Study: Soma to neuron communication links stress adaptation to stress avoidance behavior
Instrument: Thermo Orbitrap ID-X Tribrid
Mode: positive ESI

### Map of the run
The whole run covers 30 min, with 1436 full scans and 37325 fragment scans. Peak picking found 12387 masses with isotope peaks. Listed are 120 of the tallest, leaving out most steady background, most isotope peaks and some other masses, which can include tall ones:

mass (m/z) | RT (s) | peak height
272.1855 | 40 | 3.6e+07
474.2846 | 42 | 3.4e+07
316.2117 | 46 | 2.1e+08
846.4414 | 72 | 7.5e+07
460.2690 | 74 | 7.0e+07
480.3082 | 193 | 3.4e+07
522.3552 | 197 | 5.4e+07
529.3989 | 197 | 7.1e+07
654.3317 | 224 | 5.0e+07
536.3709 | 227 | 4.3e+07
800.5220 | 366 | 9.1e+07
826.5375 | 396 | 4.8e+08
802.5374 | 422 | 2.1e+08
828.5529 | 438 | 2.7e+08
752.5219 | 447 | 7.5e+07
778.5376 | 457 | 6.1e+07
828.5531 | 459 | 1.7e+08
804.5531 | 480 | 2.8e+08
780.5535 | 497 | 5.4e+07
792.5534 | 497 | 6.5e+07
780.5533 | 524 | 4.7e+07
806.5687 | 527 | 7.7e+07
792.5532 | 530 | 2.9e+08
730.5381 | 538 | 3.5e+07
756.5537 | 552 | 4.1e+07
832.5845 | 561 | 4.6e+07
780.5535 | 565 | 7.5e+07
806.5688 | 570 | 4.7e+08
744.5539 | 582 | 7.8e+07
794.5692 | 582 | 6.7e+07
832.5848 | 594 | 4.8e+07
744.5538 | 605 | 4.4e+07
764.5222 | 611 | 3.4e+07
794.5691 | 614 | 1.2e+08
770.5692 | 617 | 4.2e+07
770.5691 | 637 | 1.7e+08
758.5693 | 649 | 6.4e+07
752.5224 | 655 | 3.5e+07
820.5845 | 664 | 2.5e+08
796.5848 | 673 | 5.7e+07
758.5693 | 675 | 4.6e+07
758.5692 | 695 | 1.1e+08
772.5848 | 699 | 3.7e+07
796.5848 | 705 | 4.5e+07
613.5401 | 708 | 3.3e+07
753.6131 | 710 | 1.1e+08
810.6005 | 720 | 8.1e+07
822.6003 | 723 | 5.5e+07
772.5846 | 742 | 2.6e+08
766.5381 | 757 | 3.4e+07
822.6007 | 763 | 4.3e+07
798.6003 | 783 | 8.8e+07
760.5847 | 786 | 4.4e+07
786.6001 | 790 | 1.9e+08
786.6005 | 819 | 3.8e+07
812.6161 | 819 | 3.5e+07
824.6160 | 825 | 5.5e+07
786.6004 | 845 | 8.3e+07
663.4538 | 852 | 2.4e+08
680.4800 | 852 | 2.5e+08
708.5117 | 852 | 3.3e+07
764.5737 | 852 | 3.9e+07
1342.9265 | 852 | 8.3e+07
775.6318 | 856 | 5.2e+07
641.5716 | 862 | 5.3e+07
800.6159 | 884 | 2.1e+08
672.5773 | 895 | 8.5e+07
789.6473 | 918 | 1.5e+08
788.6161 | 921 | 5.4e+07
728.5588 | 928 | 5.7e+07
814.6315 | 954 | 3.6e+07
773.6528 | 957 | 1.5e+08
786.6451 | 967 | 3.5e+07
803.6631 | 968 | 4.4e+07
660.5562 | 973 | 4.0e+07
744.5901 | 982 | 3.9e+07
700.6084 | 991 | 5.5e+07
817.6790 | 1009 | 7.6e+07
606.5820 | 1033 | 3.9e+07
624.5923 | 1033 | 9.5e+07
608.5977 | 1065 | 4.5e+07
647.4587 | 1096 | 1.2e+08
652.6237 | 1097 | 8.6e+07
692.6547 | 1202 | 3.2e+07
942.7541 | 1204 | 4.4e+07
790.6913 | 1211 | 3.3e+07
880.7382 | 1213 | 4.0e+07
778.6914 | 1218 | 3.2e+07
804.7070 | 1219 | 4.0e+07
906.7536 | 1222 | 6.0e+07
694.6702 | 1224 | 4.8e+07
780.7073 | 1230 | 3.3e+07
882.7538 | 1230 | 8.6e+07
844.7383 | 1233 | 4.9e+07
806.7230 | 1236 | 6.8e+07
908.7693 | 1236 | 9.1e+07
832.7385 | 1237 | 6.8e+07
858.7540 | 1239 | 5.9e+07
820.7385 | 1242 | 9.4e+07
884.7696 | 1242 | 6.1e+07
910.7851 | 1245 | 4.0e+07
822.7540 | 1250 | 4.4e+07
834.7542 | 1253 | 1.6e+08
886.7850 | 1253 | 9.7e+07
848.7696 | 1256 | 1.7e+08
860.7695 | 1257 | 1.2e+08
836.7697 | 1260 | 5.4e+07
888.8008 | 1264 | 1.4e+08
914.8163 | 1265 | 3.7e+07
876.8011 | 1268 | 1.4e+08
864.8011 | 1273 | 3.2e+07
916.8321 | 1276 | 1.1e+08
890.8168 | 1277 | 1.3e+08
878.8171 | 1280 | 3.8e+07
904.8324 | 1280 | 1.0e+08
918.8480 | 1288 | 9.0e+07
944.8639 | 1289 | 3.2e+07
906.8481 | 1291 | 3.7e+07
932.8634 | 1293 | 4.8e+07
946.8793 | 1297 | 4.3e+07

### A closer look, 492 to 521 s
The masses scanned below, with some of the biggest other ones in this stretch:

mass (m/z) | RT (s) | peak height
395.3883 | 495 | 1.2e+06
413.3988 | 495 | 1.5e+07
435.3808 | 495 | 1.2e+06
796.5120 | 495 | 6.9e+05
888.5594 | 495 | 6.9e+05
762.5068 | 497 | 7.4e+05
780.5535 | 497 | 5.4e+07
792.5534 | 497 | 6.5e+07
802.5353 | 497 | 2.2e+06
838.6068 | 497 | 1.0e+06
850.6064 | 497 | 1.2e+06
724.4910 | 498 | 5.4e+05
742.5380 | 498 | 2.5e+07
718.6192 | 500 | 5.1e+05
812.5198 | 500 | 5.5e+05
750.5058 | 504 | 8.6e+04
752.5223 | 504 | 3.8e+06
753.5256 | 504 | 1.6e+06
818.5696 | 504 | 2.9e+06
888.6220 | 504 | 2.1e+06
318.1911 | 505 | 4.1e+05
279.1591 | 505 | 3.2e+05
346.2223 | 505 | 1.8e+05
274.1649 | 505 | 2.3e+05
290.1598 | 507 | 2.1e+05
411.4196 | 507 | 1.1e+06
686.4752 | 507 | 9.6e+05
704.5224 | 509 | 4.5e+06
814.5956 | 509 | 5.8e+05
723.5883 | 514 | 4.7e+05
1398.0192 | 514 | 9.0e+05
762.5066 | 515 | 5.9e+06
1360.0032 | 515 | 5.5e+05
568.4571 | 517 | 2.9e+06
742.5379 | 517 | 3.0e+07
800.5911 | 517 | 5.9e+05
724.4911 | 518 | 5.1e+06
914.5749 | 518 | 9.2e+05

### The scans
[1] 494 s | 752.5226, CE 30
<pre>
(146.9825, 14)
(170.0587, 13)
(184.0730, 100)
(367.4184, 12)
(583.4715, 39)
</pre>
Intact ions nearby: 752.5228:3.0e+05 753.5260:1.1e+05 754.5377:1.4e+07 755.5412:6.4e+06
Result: Likely formula C42H74NO8P ([M+H]+, ion C42H75NO8P+). (p = 0.72).
Annotated peaks:
  583.4715 = C38H63O4+ (loss of C4H12NO4P)
  184.0730 = C5H15NO4P+

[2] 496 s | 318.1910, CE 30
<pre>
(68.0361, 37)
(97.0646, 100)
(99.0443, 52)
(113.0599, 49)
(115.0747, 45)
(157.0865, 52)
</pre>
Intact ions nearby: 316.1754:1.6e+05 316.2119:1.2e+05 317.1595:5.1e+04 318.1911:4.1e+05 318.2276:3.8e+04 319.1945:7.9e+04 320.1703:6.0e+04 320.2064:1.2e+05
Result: Likely formula C15H24O6 ([M+NH4]+, ion C15H28NO6+). (p = 0.88).
Annotated peaks:
  157.0865 = C8H13O3+ (loss of C7H15NO3)
  115.0747 = C6H11O2+
  113.0599 = C6H9O2+
  99.0443 = C5H7O2+
  97.0646 = C6H9O+

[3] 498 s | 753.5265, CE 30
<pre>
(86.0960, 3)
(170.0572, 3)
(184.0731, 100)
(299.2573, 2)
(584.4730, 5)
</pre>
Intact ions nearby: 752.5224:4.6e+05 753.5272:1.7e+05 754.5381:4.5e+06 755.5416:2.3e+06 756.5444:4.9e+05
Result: Ion formula C42H75NO8P+; adduct and structure open. (p = 0.95) Likely class: Glycerophospholipids. What was isolated is the M+1 isotope of that ion.

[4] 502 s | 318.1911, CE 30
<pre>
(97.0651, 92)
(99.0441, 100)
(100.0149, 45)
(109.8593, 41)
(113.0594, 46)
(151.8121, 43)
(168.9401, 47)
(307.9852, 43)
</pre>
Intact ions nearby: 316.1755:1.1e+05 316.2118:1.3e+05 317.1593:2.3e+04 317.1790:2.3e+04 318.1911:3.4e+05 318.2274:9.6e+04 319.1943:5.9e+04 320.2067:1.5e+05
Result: Likely formula C15H24O6 ([M+NH4]+, ion C15H28NO6+). This scan alone may not settle the call. (p = 0.87).
Annotated peaks:
  113.0594 = C6H9O2+
  99.0441 = C5H7O2+
  97.0651 = C6H9O+

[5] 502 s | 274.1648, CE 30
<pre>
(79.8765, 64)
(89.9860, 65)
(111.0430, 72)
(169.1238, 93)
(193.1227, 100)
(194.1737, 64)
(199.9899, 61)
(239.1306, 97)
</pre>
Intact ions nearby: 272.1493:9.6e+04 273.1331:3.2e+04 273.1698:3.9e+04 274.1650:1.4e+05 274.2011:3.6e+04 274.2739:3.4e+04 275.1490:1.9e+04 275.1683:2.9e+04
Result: Ion formula C13H24NO5+; adduct and structure open. This scan alone may not settle the call.

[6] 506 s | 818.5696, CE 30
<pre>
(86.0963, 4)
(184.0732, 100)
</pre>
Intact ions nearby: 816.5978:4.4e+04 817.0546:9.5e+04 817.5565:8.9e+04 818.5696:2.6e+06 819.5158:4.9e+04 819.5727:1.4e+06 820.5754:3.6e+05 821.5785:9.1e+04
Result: Likely formula C47H80NO8P ([M+H]+, ion C47H81NO8P+). (p = 0.94). Likely class: Glycerophospholipids.
Annotated peaks:
  184.0732 = C5H15NO4P+

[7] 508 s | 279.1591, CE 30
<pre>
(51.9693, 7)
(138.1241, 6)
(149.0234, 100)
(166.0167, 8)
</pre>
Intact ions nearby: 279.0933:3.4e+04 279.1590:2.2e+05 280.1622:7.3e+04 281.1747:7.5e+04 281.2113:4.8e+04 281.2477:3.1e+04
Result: Ion formula C16H23O4+; adduct and structure open. (p = 1.00). Likely class: Benzene and substituted derivatives.
Annotated peaks:
  149.0234 = C8H5O3+ (loss of C8H18O)
Possible structures for C16H22O4 [M+H]+ (probability):
  Dibutyl phthalate, CCCCOC(=O)c1ccccc1C(=O)OCCCC: 0.26
  Octyl hydrogen phthalate, CCCCCCCCOC(=O)c1ccccc1C(=O)O: 0.06
  Diisobutyl phthalate, CC(C)COC(=O)c1ccccc1C(=O)OCC(C)C: 0.05
  other: 0.63

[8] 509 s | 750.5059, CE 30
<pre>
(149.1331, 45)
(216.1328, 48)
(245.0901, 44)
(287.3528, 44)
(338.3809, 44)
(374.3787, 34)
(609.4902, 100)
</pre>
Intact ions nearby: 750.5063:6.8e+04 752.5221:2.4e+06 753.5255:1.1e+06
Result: PE 37:6, C42H72NO8P, [M+H]+; phosphatidylethanolamine by its class-specific fragments.
Annotated peaks:
  149.1331 = C11H17+

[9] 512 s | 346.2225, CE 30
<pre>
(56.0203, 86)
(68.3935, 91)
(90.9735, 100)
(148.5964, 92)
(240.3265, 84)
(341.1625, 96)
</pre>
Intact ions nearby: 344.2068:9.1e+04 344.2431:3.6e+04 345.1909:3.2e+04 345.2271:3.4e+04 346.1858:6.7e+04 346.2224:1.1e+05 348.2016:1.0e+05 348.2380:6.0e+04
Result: Best ion formula, uncertain: C17H32NO6+. This scan alone may not settle the call. Much of the strong signal is not assigned to this ion.

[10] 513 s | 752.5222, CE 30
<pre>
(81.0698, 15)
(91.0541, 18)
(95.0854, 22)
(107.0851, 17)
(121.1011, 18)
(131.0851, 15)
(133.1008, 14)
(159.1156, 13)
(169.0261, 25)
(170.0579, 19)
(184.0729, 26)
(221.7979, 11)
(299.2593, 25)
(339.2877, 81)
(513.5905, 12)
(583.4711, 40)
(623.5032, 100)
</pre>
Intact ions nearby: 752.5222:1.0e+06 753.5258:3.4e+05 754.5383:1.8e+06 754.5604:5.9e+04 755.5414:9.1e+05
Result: Ion formula C42H75NO8P+; adduct and structure open. (p = 1.00).
Annotated peaks:
  623.5032 = C41H67O4+
  583.4711 = C38H63O4+ (loss of C4H12NO4P)
  299.2593 = C21H33N+•
  184.0729 = C5H15NO4P+
  170.0579 = C4H13NO4P+
  169.0261 = C4H10O5P+
  159.1156 = C12H15+
  133.1008 = C10H13+
  131.0851 = C10H11+
  121.1011 = C9H13+
  107.0851 = C8H11+
  95.0854 = C7H11+
  91.0541 = C7H7+
  81.0698 = C6H9+

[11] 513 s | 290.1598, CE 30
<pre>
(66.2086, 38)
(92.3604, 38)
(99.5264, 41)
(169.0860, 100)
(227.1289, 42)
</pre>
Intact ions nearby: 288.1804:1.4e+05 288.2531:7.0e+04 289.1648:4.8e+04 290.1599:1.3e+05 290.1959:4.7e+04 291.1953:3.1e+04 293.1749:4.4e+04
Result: Ion formula C13H24NO6+; adduct and structure open. This scan alone may not settle the call.

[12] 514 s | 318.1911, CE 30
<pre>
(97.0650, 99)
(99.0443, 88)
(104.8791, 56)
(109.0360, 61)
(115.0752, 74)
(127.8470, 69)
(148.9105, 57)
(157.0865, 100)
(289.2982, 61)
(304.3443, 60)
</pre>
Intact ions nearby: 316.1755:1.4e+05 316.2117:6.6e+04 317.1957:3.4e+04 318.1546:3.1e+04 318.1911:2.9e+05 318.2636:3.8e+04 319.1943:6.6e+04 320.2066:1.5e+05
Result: Best ion formula, uncertain: C15H28NO6+. This scan alone may not settle the call. (p = 0.89).
Annotated peaks:
  157.0865 = C8H13O3+ (loss of C7H15NO3)
  115.0752 = C6H11O2+
  99.0443 = C5H7O2+
  97.0650 = C6H9O+

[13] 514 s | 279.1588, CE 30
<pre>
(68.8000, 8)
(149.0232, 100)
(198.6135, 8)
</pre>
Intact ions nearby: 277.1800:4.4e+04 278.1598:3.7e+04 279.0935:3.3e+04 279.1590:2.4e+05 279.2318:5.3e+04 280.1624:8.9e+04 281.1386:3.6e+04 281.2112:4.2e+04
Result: Likely formula C16H22O4 ([M+H]+, ion C16H23O4+). (p = 0.72). Likely class: Benzene and substituted derivatives. This scan alone may not settle the call.
Annotated peaks:
  149.0232 = C8H5O3+ (loss of C8H18O)
Possible structures for C16H22O4 [M+H]+ (probability):
  Dibutyl phthalate, CCCCOC(=O)c1ccccc1C(=O)OCCCC: 0.23
  Diisobutyl phthalate, CC(C)COC(=O)c1ccccc1C(=O)OCC(C)C: 0.05
  Octyl hydrogen phthalate, CCCCCCCCOC(=O)c1ccccc1C(=O)O: 0.03
  other: 0.69

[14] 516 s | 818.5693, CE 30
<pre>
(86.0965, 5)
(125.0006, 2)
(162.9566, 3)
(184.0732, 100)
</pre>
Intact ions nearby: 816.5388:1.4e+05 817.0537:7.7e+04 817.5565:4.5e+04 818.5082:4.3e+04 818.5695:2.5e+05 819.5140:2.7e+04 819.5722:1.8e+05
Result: Ion formula C47H81NO8P+; adduct and structure open. (p = 0.94). Likely class: Glycerophospholipids.
Annotated peaks:
  184.0732 = C5H15NO4P+
  86.0965 = C5H12N+

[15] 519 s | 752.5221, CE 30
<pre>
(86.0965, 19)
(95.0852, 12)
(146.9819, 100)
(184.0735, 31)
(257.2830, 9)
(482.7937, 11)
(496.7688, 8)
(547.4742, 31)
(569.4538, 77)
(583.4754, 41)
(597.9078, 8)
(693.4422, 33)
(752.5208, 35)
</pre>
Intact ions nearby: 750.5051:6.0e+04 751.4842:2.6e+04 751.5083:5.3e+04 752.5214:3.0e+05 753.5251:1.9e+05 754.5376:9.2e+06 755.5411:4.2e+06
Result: Likely formula C40H76NO8P ([M+Na]+, ion C40H76NNaO8P+). (p = 0.94). Likely class: Glycerophospholipids.
Annotated peaks:
  752.5208 = C40H76NNaO8P+ (precursor)
  547.4742 = C38H61NO+•
  257.2830 = C17H37O+
  146.9819 = C2H5NaO4P+
  95.0852 = C7H11+
  86.0965 = C5H12N+

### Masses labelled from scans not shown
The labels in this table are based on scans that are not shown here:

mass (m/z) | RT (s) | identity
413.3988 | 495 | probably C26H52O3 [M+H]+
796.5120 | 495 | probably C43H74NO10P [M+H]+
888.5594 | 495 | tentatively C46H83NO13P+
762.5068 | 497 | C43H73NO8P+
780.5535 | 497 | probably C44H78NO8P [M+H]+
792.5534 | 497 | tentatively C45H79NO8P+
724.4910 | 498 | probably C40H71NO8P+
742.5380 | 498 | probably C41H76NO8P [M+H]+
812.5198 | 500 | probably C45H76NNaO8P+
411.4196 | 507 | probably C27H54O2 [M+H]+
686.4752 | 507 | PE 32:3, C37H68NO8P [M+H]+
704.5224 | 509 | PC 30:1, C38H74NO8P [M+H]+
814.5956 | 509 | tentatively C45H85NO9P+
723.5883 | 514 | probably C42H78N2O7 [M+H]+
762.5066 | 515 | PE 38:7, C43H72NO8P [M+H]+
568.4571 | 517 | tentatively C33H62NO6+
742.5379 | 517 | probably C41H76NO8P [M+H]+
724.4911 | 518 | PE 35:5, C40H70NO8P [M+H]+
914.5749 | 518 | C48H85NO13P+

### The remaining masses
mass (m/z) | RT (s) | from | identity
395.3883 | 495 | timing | probably [M+H-H2O]+ of the molecule that gives 413.3988 (C26H52O3)
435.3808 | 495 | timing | probably [M+Na]+ of the molecule that gives 413.3988 (C26H52O3)
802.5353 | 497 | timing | probably [M+Na]+ of the molecule that gives 780.5535 (C44H78NO8P)
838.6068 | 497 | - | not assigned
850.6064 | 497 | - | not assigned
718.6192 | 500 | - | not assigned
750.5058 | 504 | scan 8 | PE 37:6, C42H72NO8P [M+H]+
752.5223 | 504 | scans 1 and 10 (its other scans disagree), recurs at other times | probably C42H74NO8P [M+H]+ (perhaps background, or a peak's tail)
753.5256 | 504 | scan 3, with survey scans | probably an isotope peak of 752.5223
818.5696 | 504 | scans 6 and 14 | probably C47H80NO8P [M+H]+
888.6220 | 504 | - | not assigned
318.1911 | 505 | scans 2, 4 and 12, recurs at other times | probably C15H24O6 [M+NH4]+ (perhaps background, or a peak's tail)
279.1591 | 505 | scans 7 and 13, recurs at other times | probably C16H22O4 [M+H]+ (perhaps background, or a peak's tail)
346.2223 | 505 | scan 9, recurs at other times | tentatively C17H32NO6+ (the spectrum may be mixed) (perhaps background, or a peak's tail)
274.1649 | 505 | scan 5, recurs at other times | probably C13H24NO5+ (perhaps background, or a peak's tail)
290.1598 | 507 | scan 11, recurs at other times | probably C13H24NO6+ (perhaps background, or a peak's tail)
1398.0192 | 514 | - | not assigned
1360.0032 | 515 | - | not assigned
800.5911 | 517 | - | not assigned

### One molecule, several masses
- At 495 s, 3 masses probably come from one molecule, C26H52O3: 413.3988 [M+H]+, 435.3808 [M+Na]+ and 395.3883 [M+H-H2O]+.
- At 497 s, 2 masses probably come from one molecule, C44H78NO8P: 780.5535 [M+H]+ and 802.5353 [M+Na]+.